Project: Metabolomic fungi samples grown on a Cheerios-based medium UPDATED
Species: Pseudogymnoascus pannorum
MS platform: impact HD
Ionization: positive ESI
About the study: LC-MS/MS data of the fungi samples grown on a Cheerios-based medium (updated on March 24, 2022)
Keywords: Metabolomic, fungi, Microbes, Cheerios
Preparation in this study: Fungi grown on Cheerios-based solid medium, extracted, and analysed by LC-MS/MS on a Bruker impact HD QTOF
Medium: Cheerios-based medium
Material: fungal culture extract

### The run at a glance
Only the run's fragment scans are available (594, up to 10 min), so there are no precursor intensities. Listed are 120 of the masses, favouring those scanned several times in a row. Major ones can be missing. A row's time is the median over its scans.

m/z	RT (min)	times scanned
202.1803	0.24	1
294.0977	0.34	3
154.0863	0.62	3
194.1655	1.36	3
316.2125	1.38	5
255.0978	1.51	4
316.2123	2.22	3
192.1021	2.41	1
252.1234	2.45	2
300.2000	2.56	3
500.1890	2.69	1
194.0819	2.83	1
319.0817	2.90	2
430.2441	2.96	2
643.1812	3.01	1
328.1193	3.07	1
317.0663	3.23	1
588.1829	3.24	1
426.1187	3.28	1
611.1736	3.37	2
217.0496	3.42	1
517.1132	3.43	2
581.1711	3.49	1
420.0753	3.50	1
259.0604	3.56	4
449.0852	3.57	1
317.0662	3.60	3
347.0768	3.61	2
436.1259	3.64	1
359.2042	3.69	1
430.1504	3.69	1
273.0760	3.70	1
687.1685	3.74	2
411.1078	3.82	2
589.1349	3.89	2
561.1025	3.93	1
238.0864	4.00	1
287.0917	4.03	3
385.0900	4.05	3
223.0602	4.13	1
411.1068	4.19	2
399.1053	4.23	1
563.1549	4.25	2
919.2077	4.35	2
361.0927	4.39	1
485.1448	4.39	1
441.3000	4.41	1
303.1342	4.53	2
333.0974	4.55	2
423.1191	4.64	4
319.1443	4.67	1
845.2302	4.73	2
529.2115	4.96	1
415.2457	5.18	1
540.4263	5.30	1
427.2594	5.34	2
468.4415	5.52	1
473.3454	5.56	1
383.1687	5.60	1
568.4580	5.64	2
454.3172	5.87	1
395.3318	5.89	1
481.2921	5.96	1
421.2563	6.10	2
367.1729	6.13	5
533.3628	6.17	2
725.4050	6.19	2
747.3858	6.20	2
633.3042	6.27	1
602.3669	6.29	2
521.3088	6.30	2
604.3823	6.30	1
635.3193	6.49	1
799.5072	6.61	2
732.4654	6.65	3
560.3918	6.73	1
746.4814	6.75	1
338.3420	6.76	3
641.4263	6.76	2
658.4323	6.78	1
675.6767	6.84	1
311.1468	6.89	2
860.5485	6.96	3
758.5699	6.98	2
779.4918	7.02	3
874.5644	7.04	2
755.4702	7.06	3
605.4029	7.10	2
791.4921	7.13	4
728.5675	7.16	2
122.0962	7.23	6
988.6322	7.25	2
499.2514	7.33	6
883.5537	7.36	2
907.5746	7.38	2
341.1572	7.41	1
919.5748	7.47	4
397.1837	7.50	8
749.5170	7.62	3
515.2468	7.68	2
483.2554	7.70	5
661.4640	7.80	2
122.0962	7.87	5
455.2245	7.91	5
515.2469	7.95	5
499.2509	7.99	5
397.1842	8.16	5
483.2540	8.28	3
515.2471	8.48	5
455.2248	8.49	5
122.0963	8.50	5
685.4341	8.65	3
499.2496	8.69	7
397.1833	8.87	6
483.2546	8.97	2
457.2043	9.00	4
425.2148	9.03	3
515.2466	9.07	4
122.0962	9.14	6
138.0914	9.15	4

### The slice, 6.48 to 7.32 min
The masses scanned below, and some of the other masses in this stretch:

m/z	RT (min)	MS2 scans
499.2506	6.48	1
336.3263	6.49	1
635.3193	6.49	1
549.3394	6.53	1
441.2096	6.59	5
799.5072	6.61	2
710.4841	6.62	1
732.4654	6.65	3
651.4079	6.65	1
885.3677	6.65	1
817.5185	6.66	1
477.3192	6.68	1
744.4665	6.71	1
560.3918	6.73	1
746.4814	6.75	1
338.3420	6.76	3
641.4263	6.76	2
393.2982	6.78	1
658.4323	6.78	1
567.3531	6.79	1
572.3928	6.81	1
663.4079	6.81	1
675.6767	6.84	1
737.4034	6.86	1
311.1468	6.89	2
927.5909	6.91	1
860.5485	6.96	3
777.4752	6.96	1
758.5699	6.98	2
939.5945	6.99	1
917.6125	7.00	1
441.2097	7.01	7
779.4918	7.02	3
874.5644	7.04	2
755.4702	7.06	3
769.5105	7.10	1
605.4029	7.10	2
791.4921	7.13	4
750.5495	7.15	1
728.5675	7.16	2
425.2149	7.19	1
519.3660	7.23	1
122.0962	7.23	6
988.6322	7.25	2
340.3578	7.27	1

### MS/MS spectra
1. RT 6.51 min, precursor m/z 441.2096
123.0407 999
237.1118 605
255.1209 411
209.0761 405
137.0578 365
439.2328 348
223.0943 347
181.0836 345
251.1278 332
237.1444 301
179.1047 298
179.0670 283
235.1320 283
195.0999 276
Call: Likely formula C20H34O9 ([M+Na]+, ion C20H34NaO9+). This scan alone may not settle the call.

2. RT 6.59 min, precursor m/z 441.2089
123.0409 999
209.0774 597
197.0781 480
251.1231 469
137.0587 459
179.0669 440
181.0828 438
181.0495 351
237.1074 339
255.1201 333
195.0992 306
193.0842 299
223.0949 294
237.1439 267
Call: Likely formula C20H34O9 ([M+Na]+, ion C20H34NaO9+). This scan alone may not settle the call.

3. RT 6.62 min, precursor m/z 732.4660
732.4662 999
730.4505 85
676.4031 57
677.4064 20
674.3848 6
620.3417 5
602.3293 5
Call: Precursor loses C4H8 to 676.4031. Formula candidates: C39H67NNaO10+ 0.25.

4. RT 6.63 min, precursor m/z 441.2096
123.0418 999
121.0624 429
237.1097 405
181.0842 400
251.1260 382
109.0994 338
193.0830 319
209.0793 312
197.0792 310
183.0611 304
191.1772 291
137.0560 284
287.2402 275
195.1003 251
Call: Likely formula C20H34O9 ([M+Na]+, ion C20H34NaO9+). This scan alone may not settle the call.

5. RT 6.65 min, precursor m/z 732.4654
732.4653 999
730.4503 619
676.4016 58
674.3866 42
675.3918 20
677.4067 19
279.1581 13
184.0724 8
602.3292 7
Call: Formula candidates: C34H71NO13P+ 0.10.

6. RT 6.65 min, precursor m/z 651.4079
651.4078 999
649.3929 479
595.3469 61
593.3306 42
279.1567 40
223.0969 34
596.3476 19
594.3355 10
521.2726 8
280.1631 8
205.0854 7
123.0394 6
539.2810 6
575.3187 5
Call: Precursor loses C4H8 to 595.3469. Formula candidates: C34H60NaO10+ 0.18.

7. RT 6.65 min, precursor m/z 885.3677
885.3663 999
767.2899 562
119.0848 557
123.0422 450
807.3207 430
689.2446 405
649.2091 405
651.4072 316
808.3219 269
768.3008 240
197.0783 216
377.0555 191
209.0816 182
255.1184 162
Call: Precursor loses C6H6 to 807.3207. Fragments with one fitting formula: 119.0848 C9H11+.

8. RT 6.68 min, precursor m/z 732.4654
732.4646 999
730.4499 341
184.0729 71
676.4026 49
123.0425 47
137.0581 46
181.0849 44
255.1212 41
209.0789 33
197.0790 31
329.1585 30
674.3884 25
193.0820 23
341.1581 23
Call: Precursor loses C4H8 to 676.4026. Formula candidates: C39H67NNaO10+ 0.13.

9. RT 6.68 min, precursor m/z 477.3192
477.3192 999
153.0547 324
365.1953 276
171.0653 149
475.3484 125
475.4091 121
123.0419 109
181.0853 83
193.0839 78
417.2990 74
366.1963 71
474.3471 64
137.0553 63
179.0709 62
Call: Precursor loses C2H4O2 to 417.2990. Likely formula C26H46O6 ([M+Na]+, ion C26H46NaO6+). This scan alone may not settle the call.

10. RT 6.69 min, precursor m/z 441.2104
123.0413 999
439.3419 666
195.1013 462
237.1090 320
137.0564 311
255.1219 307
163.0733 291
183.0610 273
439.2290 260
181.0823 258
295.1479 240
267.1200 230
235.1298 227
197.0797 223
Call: Ion formula probably C22H33O9+. Some main peaks are unassigned, so the spectrum may be mixed.

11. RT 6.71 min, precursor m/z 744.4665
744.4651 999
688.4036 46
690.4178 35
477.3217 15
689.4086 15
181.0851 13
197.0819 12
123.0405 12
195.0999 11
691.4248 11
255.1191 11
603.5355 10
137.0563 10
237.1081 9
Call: Precursor loses C4H8 to 688.4036. Formula candidates: C40H67NNaO10+ 0.13.

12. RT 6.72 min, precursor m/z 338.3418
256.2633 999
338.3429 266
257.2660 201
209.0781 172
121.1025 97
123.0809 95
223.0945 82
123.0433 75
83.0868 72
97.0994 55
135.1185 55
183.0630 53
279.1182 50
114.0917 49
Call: Likely formula C22H43NO ([M+H]+, ion C22H44NO+). This scan alone may not settle the call.

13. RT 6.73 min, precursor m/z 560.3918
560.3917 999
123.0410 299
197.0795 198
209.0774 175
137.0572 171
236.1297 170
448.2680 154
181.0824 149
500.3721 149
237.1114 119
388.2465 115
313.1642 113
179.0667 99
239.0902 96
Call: Precursor loses C2H4O2 to 500.3721. Ion formula probably C31H55NNaO6+. This scan alone may not settle the call.

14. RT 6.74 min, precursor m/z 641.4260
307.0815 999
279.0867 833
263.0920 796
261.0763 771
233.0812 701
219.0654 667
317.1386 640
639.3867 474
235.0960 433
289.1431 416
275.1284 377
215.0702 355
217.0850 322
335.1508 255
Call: Ion formula probably C35H61O10+. This ion alone may not settle the call.

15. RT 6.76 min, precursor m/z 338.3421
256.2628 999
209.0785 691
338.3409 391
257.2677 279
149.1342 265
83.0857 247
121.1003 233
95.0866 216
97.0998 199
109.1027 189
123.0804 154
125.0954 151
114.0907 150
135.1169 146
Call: Ion formula probably C22H44NO+.

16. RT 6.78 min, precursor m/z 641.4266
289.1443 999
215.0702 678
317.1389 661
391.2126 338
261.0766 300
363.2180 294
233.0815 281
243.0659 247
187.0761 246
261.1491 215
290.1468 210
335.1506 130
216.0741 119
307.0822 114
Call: Ion formula probably C35H61O10+. This ion alone may not settle the call.

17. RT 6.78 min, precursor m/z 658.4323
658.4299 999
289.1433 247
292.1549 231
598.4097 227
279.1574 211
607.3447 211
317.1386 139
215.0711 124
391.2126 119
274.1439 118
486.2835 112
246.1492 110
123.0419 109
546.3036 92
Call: Precursor loses C2H4O2 to 598.4097. Formula candidates: C38H60NO8+ 0.40.

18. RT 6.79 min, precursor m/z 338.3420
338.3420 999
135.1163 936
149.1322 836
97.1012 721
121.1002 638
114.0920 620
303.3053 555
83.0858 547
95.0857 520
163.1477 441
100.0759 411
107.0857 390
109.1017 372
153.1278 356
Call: The ion is C22H44NO+. Likely class: Fatty Acyls.

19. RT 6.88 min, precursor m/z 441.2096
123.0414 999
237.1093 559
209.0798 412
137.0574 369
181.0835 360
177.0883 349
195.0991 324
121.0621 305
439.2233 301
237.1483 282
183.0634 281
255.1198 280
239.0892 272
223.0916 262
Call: Likely formula C20H34O9 ([M+Na]+, ion C20H34NaO9+). This scan alone may not settle the call.

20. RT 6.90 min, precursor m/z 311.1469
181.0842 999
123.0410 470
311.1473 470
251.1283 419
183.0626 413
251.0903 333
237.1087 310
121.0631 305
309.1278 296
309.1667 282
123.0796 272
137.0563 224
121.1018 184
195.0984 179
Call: Ion formula probably C14H24NaO6+. This scan alone may not settle the call.

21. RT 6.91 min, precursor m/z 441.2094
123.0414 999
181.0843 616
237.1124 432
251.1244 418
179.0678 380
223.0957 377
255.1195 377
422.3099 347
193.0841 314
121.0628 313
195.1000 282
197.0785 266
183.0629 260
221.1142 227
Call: Likely formula C20H34O9 ([M+Na]+, ion C20H34NaO9+). This scan alone may not settle the call.

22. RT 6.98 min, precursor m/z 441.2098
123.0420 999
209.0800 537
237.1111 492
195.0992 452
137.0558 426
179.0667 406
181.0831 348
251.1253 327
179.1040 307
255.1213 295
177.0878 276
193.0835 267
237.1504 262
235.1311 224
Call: Likely formula C20H34O9 ([M+Na]+, ion C20H34NaO9+). This scan alone may not settle the call.

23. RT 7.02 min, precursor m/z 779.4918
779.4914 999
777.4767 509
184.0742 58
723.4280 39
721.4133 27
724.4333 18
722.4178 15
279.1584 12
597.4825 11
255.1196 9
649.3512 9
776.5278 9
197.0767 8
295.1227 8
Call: Ion formula probably C43H71O12+. This scan alone may not settle the call.

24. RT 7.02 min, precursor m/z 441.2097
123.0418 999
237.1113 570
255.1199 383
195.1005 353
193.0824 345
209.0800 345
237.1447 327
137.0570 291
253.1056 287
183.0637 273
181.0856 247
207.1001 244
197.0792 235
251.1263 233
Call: Likely formula C20H34O9 ([M+Na]+, ion C20H34NaO9+). This scan alone may not settle the call.

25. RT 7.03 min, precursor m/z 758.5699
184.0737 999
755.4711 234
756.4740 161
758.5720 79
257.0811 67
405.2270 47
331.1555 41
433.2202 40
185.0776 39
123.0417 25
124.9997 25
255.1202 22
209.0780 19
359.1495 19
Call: PC 34:2, C42H80NO8P, [M+H]+; phosphatidylcholine by its class-specific fragments. Sum composition; the individual chains are not resolved.

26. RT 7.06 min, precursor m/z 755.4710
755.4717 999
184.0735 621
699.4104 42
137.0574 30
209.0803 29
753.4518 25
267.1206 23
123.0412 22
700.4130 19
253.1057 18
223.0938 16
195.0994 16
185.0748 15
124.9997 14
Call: Formula candidates: C42H68NaO10+ 0.14.

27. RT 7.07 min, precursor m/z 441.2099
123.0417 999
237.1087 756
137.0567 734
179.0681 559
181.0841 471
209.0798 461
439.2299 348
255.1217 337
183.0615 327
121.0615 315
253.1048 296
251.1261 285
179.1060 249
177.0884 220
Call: Likely formula C20H34O9 ([M+Na]+, ion C20H34NaO9+). This scan alone may not settle the call.

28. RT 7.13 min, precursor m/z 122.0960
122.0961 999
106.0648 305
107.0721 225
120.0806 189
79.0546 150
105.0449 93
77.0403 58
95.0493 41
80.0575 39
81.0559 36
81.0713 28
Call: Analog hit: 3,5-Dimethylpyridine | Cc1cncc(C)c1 | [M+H]+ | delta +14.0157 | +CH2. So [M+H]+ of C8H11N. Reads as one more CH2 (methylated form or homolog). The formula is firmer than the structure.

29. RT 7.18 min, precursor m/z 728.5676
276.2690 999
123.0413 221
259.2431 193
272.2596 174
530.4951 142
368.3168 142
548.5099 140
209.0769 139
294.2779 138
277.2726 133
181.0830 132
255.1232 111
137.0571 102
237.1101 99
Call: Likely formula C41H77NO9 ([M+H]+, ion C41H78NO9+). Likely class: Sphingolipids.

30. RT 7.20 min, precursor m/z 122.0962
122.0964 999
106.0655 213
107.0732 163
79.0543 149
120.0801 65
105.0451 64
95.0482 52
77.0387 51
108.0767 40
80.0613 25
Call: Likely formula C8H11N ([M+H]+, ion C8H12N+).
Chance of each structure for C8H11N [M+H]+: 2,4,6-Trimethylpyridine, Cc1cc(C)nc(C)c1, p=38%; 2,3,6-trimethylpyridine, Cc1ccc(C)c(C)n1, p=4%; other, p=58%

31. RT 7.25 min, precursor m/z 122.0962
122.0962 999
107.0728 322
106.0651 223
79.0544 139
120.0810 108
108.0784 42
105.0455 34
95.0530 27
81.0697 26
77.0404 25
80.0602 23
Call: Likely formula C8H11N ([M+H]+, ion C8H12N+). Likely class: Pyridines and derivatives.
Chance of each structure for C8H11N [M+H]+: 2,4,6-Trimethylpyridine, Cc1cc(C)nc(C)c1, p=38%; 2,3,6-trimethylpyridine, Cc1ccc(C)c(C)n1, p=4%; other, p=58%

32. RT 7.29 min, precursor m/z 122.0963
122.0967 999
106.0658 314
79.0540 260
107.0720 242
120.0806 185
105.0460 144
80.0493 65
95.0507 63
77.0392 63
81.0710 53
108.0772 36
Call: Likely formula C8H11N ([M+H]+, ion C8H12N+). Likely class: Pyridines and derivatives.
Chance of each structure for C8H11N [M+H]+: 2,4,6-Trimethylpyridine, Cc1cc(C)nc(C)c1, p=38%; 2,3,6-trimethylpyridine, Cc1ccc(C)c(C)n1, p=4%; other, p=58%

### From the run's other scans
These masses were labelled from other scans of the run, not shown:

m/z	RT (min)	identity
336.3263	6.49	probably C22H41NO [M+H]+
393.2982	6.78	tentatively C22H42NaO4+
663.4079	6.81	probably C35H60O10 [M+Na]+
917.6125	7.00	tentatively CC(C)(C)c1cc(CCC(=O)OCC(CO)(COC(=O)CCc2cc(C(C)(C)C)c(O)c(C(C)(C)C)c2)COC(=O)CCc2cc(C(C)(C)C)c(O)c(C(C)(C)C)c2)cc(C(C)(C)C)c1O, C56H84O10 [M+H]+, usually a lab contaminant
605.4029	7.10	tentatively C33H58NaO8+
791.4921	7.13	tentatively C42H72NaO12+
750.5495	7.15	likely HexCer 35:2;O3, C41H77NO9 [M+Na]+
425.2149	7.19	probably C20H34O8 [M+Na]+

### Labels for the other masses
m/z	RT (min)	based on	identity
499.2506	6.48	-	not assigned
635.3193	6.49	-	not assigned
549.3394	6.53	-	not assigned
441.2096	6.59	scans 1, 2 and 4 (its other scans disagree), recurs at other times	probably C20H34O9 [M+Na]+ (perhaps background, or a peak's tail)
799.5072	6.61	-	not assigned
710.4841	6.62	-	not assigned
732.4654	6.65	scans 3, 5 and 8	not assigned
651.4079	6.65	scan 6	not assigned
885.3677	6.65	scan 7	not assigned
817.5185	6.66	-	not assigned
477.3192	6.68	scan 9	probably C26H46O6 [M+Na]+
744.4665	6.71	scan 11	not assigned
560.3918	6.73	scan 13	tentatively C31H55NNaO6+
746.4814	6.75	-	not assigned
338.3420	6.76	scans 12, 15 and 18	probably C22H43NO [M+H]+
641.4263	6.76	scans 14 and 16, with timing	probably [M+H]+ of the molecule that gives 663.4079 (C35H60O10)
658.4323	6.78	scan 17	not assigned
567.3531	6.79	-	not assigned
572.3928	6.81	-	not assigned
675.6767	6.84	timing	probably [2M+H]+ of the molecule that gives 338.3420 (C22H43NO)
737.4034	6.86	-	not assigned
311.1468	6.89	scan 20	tentatively C14H24NaO6+
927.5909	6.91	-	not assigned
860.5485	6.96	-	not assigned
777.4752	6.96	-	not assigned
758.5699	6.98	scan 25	PC 34:2, C42H80NO8P [M+H]+
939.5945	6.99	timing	probably [M+Na]+ of the molecule that gives 917.6125 (C56H84O10), usually a lab contaminant
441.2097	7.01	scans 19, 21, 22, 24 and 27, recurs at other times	probably C20H34O9 [M+Na]+ (perhaps background, or a peak's tail)
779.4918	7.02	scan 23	tentatively C43H71O12+
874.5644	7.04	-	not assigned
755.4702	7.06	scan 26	not assigned
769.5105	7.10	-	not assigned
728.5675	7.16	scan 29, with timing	probably [M+H]+ of the molecule that gives 750.5495 (likely HexCer 35:2;O3)
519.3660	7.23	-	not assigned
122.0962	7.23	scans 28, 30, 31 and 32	probably C8H11N [M+H]+
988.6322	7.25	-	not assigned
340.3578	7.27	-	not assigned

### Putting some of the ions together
- At 6.76 min, 2 masses probably come from one molecule, C22H43NO: 338.3420 [M+H]+ and 675.6767 [2M+H]+.
- At 6.81 min, 2 masses probably come from one molecule, C35H60O10: 663.4079 [M+Na]+ and 641.4263 [M+H]+.
- At 7.00 min, 2 masses probably come from one molecule, tentatively CC(C)(C)c1cc(CCC(=O)OCC(CO)(COC(=O)CCc2cc(C(C)(C)C)c(O)c(C(C)(C)C)c2)COC(=O)CCc2cc(C(C)(C)C)c(O)c(C(C)(C)C)c2)cc(C(C)(C)C)c1O (C56H84O10), usually a lab contaminant: 917.6125 [M+H]+ and 939.5945 [M+Na]+.
- At 7.15 min, 2 masses probably come from one molecule, likely HexCer 35:2;O3 (C41H77NO9): 750.5495 [M+Na]+ and 728.5675 [M+H]+.